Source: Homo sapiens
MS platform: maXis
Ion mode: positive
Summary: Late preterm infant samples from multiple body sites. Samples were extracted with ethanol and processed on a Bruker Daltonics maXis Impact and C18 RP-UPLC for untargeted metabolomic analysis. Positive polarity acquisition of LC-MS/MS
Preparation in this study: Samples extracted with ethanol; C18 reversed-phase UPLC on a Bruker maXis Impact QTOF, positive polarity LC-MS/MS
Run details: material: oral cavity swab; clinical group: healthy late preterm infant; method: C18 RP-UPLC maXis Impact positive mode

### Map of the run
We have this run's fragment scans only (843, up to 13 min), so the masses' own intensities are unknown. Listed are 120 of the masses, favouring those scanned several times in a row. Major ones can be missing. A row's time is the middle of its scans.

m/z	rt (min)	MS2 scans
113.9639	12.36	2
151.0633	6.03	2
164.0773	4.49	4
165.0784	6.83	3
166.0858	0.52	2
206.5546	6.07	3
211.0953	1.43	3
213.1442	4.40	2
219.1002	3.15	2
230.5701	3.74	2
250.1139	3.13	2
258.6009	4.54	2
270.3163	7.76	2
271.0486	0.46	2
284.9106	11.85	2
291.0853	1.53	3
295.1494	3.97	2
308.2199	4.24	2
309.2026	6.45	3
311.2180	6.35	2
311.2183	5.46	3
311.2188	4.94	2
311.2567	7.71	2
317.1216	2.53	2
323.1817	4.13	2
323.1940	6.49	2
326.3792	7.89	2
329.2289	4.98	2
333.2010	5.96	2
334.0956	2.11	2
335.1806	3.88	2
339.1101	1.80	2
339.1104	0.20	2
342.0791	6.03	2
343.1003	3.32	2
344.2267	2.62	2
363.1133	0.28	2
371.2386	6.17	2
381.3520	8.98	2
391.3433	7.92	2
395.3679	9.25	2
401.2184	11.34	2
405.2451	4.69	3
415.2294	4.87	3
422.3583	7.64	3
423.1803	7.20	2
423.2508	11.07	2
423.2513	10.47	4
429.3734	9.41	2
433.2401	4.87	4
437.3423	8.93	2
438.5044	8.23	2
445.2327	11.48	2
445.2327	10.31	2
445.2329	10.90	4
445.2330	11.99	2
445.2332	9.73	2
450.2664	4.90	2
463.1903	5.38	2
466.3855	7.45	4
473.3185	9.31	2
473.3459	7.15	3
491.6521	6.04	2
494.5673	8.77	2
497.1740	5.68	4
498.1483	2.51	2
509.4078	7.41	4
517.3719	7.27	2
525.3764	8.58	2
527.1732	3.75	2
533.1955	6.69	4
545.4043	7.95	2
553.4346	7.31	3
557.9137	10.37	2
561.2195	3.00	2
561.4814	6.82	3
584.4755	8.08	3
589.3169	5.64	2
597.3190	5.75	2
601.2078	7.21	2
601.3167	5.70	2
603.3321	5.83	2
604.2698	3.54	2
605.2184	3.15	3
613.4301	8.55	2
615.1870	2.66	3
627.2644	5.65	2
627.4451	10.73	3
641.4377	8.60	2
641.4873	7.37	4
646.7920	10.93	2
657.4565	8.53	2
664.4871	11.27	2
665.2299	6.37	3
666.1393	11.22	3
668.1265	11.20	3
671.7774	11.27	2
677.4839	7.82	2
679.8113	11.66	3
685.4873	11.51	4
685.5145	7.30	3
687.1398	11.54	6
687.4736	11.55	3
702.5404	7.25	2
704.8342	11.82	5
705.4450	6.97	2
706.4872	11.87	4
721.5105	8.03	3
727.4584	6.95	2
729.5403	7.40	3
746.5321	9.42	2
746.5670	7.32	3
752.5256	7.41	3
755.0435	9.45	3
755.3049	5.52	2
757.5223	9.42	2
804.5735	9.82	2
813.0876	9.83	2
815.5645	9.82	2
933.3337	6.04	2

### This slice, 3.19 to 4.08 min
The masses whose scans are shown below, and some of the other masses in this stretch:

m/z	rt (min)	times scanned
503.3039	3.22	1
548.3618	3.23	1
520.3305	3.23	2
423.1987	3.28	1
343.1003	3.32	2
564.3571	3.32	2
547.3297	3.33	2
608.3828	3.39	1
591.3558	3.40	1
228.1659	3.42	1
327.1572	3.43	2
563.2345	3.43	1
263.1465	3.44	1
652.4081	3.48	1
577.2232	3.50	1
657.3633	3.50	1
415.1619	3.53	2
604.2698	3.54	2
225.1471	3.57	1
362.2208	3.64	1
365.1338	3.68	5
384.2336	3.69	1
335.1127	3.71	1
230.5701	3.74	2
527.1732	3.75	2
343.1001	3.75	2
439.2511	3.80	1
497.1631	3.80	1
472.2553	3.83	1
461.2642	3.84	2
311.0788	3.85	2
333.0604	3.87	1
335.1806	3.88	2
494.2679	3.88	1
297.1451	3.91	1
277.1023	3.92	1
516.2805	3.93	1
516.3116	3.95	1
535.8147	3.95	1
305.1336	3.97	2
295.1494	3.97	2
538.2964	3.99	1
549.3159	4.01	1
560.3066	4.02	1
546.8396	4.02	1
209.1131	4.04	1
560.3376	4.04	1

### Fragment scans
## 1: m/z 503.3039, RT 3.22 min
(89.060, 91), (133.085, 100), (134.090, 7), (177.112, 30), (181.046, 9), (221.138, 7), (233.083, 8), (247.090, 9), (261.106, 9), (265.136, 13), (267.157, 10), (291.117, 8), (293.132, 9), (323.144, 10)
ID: [M+H]+ of C22H46O12, probably undecaethylene glycol, OCCOCCOCCOCCOCCOCCOCCOCCOCCOCCOCCO. Class: Organooxygen compounds. This scan alone may not settle the call.
Chance of each structure for C22H46O12 [M+H]+: undecaethylene glycol, OCCOCCOCCOCCOCCOCCOCCOCCOCCOCCOCCO (79%); not listed (21%)

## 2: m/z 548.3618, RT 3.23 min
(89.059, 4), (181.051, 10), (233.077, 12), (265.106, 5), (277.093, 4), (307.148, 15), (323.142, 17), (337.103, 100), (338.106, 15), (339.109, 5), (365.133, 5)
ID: Ion formula probably C24H54NO12+. This scan alone may not settle the call. Some main peaks are unassigned, so the spectrum may be mixed.

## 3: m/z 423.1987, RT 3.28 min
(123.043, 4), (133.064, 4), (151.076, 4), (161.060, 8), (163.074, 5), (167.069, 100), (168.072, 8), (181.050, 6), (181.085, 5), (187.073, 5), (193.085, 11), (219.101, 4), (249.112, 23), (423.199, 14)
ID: [M+H]+ of C22H30O8; best candidate, uncertain: 5,5'-Dimethoxysecoisolariciresinol, COc1cc(CC(CO)C(CO)Cc2cc(OC)c(O)c(OC)c2)cc(OC)c1O. Class: Dibenzylbutane lignans.
Chance of each structure for C22H30O8 [M+H]+: 5,5'-Dimethoxysecoisolariciresinol, COc1cc(CC(CO)C(CO)Cc2cc(OC)c(O)c(OC)c2)cc(OC)c1O (63%); not listed (37%)

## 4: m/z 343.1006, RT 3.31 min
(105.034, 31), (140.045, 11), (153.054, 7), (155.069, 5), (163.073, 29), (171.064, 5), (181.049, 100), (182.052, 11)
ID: Mass differences fit C6H10O5 to 181.049. [M+H-H2O]+ of C15H20O10; a weak lead is COc1cc(C(=O)OCC2OC(O)C(O)C(O)C2O)cc(OC)c1O or something close to it.
Chance of each structure for C15H20O10 [M+H-H2O]+: COc1cc(C(=O)OCC2OC(O)C(O)C(O)C2O)cc(OC)c1O (42%); Benzoic acid + 1O, 2MeO, O-Hex, COc1cc(C(=O)OC2OC(CO)C(O)C(O)C2O)cc(OC)c1O (8%); COc1cc(C(=O)OC2C(O)OC(CO)C(O)C2O)cc(OC)c1O (3%); COc1cc(C(=O)OC2C(O)C(O)OC(CO)C2O)cc(OC)c1O (in silico) (3%); not listed (44%)

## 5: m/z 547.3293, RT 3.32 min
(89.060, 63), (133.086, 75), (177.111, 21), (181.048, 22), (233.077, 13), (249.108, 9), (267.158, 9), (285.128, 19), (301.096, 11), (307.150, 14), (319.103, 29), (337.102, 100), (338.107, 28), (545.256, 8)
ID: Assigned product ions: 181.048 C9H9O4+, 177.111 C8H17O4+, 133.086 C6H13O3+, 89.060 C4H9O2+. Ion formula C24H51O13+; adduct and structure open.

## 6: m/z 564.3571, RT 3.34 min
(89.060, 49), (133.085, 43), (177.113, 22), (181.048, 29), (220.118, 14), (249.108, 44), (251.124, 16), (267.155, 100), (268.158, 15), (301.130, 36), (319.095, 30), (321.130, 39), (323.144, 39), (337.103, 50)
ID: Peaks explained: 133.085 C6H13O3+, 89.060 C4H9O2+. Ion formula C24H54NO13+; adduct and structure open. Some main peaks are unassigned, so the spectrum may be mixed.

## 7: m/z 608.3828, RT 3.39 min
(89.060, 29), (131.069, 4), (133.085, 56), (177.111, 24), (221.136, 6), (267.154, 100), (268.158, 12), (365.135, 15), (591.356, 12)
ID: Mass differences fit NH3 to 591.356. Assigned ions: 177.111 C8H17O4+, 133.085 C6H13O3+, 89.060 C4H9O2+. Ion formula C26H58NO14+; adduct and structure open. Some main peaks are unassigned, so the spectrum may be mixed.

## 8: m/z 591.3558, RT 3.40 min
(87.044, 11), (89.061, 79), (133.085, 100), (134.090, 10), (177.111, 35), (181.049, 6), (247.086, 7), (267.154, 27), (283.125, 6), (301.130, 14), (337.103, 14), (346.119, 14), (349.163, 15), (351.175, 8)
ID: Peaks explained: 177.111 C8H17O4+, 133.085 C6H13O3+, 89.061 C4H9O2+. [M+H]+ of C26H54O14, probably HO-PEG13-OH, OCCOCCOCCOCCOCCOCCOCCOCCOCCOCCOCCOCCOCCO. Class: Organooxygen compounds.
Chance of each structure for C26H54O14 [M+H]+: HO-PEG13-OH, OCCOCCOCCOCCOCCOCCOCCOCCOCCOCCOCCOCCOCCO (75%); not listed (25%)

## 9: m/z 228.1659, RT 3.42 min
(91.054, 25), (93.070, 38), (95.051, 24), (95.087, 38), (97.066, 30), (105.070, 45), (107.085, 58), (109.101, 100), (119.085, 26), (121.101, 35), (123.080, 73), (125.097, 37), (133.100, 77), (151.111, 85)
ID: Likely formula C13H22O3 ([M+H]+, ion C13H23O3+). The selected precursor is its M+1 isotope peak.

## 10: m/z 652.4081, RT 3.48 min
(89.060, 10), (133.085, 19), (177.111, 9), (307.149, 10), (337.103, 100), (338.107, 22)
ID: Peaks explained: 307.149 C24H19+, 133.085 C6H13O3+, 89.060 C4H9O2+. Ion formula probably C28H62NO15+.

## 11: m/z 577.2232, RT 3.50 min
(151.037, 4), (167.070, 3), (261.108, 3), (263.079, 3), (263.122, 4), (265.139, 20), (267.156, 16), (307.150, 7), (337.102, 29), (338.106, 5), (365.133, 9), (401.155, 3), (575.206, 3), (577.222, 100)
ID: [M+Na]+ of C27H38O12; a weak lead is Ssioriside, COc1cc(CC(CO)C(COC2OCC(O)C(O)C2O)Cc2cc(OC)c(O)c(OC)c2)cc(OC)c1O or something close to it. Another ion of the same compound would help confirm this.

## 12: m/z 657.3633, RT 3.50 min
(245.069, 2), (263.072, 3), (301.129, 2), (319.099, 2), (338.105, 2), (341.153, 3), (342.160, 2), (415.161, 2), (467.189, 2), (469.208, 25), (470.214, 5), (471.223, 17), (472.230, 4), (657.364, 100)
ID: Ion formula probably C28H58NaO15+. Another ion of the same compound would help confirm this.

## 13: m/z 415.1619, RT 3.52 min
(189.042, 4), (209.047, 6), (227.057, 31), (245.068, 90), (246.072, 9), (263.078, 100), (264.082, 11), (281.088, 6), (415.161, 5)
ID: Ion formula probably C19H27O10+. Possibly formed in the source.

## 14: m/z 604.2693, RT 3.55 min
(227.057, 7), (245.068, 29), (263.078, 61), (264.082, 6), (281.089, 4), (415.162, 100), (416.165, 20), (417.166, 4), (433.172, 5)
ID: Likely formula C30H39N5O7 ([M+Na]+, ion C30H39N5NaO7+). Another ion of the same compound would help confirm this.

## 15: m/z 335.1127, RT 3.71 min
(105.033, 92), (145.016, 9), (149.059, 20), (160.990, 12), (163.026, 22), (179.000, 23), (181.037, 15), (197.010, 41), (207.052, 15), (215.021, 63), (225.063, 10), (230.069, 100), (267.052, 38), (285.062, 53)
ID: Likely metal adduct ion.

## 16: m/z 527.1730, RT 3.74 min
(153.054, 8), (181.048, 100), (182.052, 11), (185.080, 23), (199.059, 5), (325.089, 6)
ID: Fragment formulas: 325.089 C15H17O8+, 199.059 C9H11O5+, 185.080 C9H13O4+, 181.048 C9H9O4+, 153.054 C8H9O3+. [M+H]+ of C24H30O13; a weak lead is COc1cc(C(=O)OCC2OC(Oc3cc(OC)c(OC)c(OC)c3)C(O)C(O)C2O)cc(OC)c1O or something close to it. Class: Tannins.
Chance of each structure for C24H30O13 [M+H]+: COc1cc(C(=O)OCC2OC(Oc3cc(OC)c(OC)c(OC)c3)C(O)C(O)C2O)cc(OC)c1O (12%); COc1cc(OC)c(OC2OC(COC(=O)c3cc(OC)c(O)c(OC)c3)C(O)C(O)C2O)c(OC)c1 (in silico) (4%); not listed (84%)

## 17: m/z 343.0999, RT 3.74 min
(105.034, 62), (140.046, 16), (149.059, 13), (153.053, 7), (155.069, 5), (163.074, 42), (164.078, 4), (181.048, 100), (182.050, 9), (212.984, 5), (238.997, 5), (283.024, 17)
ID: Mass differences fit C6H10O5 to 181.048. Likely formula C15H20O10 ([M+H-H2O]+, ion C15H19O9+). This scan alone may not settle the call.
Chance of each structure for C15H20O10 [M+H-H2O]+: COc1cc(C(=O)OCC2OC(O)C(O)C(O)C2O)cc(OC)c1O (44%); Benzoic acid + 1O, 2MeO, O-Hex, COc1cc(C(=O)OC2OC(CO)C(O)C(O)C2O)cc(OC)c1O (7%); not listed (49%)

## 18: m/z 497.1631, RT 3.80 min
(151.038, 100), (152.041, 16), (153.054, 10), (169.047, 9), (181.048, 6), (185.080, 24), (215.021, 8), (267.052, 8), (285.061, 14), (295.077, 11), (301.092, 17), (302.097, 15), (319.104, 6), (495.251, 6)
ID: Ion formula probably C23H29O12+. This scan alone may not settle the call.
Chance of each structure for C23H28O12 [M+H]+: COc1cc(C(=O)OCC2OC(Oc3cc(OC)c(OC)c(OC)c3)C(O)C(O)C2O)ccc1O (11%); not listed (89%)

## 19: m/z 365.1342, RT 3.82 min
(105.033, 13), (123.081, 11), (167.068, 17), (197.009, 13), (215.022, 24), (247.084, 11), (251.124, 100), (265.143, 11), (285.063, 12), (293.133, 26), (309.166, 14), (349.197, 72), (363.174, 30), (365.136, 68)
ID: Ion formula probably C20H22NaO5+. This scan alone may not settle the call.

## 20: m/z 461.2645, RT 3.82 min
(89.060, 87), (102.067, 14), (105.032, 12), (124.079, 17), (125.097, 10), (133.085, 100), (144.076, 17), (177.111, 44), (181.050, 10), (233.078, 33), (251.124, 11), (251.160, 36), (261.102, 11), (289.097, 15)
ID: Low-mass fragments fit 89.060 C4H9O2+. Commonly read as 89.060 (polyethylene glycol unit), though other structures fit. Candidate ion formulas, none certain: C25H37N2O6+ 0.28. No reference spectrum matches.

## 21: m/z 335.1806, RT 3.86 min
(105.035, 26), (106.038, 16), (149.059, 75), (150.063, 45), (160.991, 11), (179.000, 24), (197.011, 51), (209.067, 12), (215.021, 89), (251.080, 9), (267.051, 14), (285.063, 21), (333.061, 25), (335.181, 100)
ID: Ion formula probably C17H28NaO5+. Another ion of the same compound would help confirm this. Some main peaks are unassigned, so the spectrum may be mixed.

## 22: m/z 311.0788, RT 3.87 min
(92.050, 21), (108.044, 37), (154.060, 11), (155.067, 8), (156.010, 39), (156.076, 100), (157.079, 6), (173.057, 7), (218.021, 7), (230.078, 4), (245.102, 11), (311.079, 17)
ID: [M+H]+ of C12H14N4O4S, probably Sulfadimethoxine, COc1cc(NS(=O)(=O)c2ccc(N)cc2)nc(OC)n1.
Chance of each structure for C12H14N4O4S [M+H]+: Sulfadimethoxine, COc1cc(NS(=O)(=O)c2ccc(N)cc2)nc(OC)n1 (79%); sulphamoprine, COc1cc(OC)nc(NS(=O)(=O)c2ccc(N)cc2)n1 (9%); Sulfadoxine, COc1ncnc(NS(=O)(=O)c2ccc(N)cc2)c1OC (5%); not listed (7%)

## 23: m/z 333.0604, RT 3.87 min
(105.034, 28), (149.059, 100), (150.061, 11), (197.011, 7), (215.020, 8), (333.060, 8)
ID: Elutes with scan 22, and the two masses fit one molecule, C12H14N4O4S, as [M+H]+ there and [M+Na]+ here. [M+Na]+ of C12H14N4O4S, probably Sulfadimethoxine, COc1cc(NS(=O)(=O)c2ccc(N)cc2)nc(OC)n1. Class: Benzene and substituted derivatives. Another ion of the same compound would help confirm this.

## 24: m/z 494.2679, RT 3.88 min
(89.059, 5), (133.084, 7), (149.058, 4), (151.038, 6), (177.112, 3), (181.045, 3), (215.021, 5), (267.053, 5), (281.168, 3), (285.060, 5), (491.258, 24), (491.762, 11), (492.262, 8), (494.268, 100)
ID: Ion formula probably C24H41NNaO8+. Another ion of the same compound would help confirm this.

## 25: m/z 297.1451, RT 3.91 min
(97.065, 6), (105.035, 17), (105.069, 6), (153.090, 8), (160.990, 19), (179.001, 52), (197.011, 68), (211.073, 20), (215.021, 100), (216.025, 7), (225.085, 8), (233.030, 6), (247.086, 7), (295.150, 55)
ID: Ion formula C19H21O3+; adduct and structure open. This scan alone may not settle the call. Some main peaks are unassigned, so the spectrum may be mixed.

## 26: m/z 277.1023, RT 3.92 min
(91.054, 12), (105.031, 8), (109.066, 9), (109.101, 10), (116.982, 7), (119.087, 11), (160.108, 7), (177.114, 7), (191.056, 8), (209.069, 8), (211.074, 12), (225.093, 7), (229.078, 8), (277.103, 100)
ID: Ion formula probably C13H18NaO5+. This scan alone may not settle the call.

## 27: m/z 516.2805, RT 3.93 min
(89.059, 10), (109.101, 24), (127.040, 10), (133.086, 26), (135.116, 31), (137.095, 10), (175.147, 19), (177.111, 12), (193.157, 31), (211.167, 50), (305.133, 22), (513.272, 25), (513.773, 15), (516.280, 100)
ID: Low-mass fragments fit 89.059 C4H9O2+. Commonly read as 89.059 (polyethylene glycol unit), though other structures fit. Formula: undetermined. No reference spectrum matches.

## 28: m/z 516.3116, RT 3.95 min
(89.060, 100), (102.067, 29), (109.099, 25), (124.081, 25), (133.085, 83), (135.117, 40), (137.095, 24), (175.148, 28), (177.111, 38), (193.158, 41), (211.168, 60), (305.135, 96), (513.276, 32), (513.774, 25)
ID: Ion formula probably C26H46NO9+. This scan alone may not settle the call.

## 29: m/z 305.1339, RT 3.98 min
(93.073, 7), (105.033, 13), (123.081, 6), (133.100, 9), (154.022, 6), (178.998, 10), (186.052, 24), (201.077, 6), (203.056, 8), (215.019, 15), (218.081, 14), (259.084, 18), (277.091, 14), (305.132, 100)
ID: Ion formula probably C15H22NaO5+. This scan alone may not settle the call.

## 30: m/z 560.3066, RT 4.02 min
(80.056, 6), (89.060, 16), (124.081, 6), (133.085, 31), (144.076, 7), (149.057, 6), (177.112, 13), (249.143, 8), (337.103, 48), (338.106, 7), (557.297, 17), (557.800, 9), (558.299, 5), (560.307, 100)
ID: Low-mass fragments fit 89.060 C4H9O2+. Commonly read as 89.060 (polyethylene glycol unit), though other structures fit. Formula: undetermined. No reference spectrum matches.

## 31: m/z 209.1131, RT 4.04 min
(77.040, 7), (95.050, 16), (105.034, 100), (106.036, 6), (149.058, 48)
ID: Ion formula probably C10H18NaO3+. This spectrum alone may not be enough to confirm it.

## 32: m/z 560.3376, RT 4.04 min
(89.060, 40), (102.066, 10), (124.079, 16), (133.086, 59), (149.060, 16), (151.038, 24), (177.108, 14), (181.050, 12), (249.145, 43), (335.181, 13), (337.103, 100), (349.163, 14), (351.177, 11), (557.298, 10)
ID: Low-mass fragments fit 89.060 C4H9O2+. Commonly read as 89.060 (polyethylene glycol unit), though other structures fit. Formula: undetermined. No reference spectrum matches.

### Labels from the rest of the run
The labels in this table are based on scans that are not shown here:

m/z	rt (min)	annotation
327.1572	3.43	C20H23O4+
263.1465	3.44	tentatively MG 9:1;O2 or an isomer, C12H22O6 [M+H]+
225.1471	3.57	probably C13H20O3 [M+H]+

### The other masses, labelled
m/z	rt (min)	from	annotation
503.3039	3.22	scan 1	likely undecaethylene glycol, C22H46O12 [M+H]+, usually a lab contaminant
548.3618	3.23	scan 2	tentatively C24H54NO12+ (the spectrum may be mixed)
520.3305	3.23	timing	probably [M+NH4]+ of the molecule that gives 503.3039 (likely undecaethylene glycol), usually a lab contaminant
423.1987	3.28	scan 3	tentatively 5,5'-Dimethoxysecoisolariciresinol, C22H30O8 [M+H]+
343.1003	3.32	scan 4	tentatively COc1cc(C(=O)OCC2OC(O)C(O)C(O)C2O)cc(OC)c1O or an isomer, C15H20O10 [M+H-H2O]+
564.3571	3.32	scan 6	probably C24H54NO13+ (the spectrum may be mixed)
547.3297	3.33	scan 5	probably C24H51O13+, in a PEG-type series, so probably a contaminant
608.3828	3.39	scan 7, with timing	probably [M+NH4]+ of the molecule that gives 591.3558 (likely HO-PEG13-OH), usually a lab contaminant
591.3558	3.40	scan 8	likely HO-PEG13-OH, C26H54O14 [M+H]+, usually a lab contaminant
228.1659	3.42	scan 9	perhaps an isotope peak of C13H23O3+
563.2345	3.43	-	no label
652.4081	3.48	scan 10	tentatively C28H62NO15+
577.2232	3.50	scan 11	tentatively Ssioriside or an isomer, C27H38O12 [M+Na]+
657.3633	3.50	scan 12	tentatively C28H58NaO15+
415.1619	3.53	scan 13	tentatively C19H27O10+
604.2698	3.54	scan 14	probably C30H39N5O7 [M+Na]+
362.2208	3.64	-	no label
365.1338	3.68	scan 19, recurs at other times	tentatively C20H22NaO5+ (perhaps background, or a peak's tail)
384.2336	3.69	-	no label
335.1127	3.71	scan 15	probably a metal adduct ion
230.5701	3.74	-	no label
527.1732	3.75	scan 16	tentatively COc1cc(C(=O)OCC2OC(Oc3cc(OC)c(OC)c(OC)c3)C(O)C(O)C2O)cc(OC)c1O or an isomer, C24H30O13 [M+H]+
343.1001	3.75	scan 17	probably C15H20O10 [M+H-H2O]+
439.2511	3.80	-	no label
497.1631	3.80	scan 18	tentatively C23H29O12+
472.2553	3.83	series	likely a PEG-type polymer or detergent, in a series 44.026 Da apart in neutral mass
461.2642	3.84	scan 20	no label
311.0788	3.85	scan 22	likely Sulfadimethoxine, C12H14N4O4S [M+H]+, often an added standard
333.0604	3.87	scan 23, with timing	probably [M+Na]+ of the molecule that gives 311.0788 (likely Sulfadimethoxine), often an added standard
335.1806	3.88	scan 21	tentatively C17H28NaO5+ (the spectrum may be mixed)
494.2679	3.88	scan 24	tentatively C24H41NNaO8+, in a PEG-type series, so probably a contaminant
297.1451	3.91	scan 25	probably C19H21O3+ (the spectrum may be mixed)
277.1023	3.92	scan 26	tentatively C13H18NaO5+
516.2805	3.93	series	likely a PEG-type polymer or detergent, in a series 44.026 Da apart in neutral mass
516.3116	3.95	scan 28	tentatively C26H46NO9+
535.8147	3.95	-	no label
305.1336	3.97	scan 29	tentatively C15H22NaO5+
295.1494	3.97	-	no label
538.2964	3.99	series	likely a PEG-type polymer or detergent, in a series 44.026 Da apart in neutral mass
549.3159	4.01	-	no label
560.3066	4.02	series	likely a PEG-type polymer or detergent, in a series 44.026 Da apart in neutral mass
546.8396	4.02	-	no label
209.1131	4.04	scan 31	tentatively C10H18NaO3+
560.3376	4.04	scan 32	no label

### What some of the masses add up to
- At 3.22 min, 2 masses probably come from one molecule, likely undecaethylene glycol (C22H46O12), usually a lab contaminant: 503.3039 [M+H]+ and 520.3305 [M+NH4]+.
- At 3.40 min, 2 masses probably come from one molecule, likely HO-PEG13-OH (C26H54O14), usually a lab contaminant: 591.3558 [M+H]+ and 608.3828 [M+NH4]+.
- At 3.85 min, 2 masses probably come from one molecule, likely Sulfadimethoxine (C12H14N4O4S), often an added standard: 311.0788 [M+H]+ and 333.0604 [M+Na]+.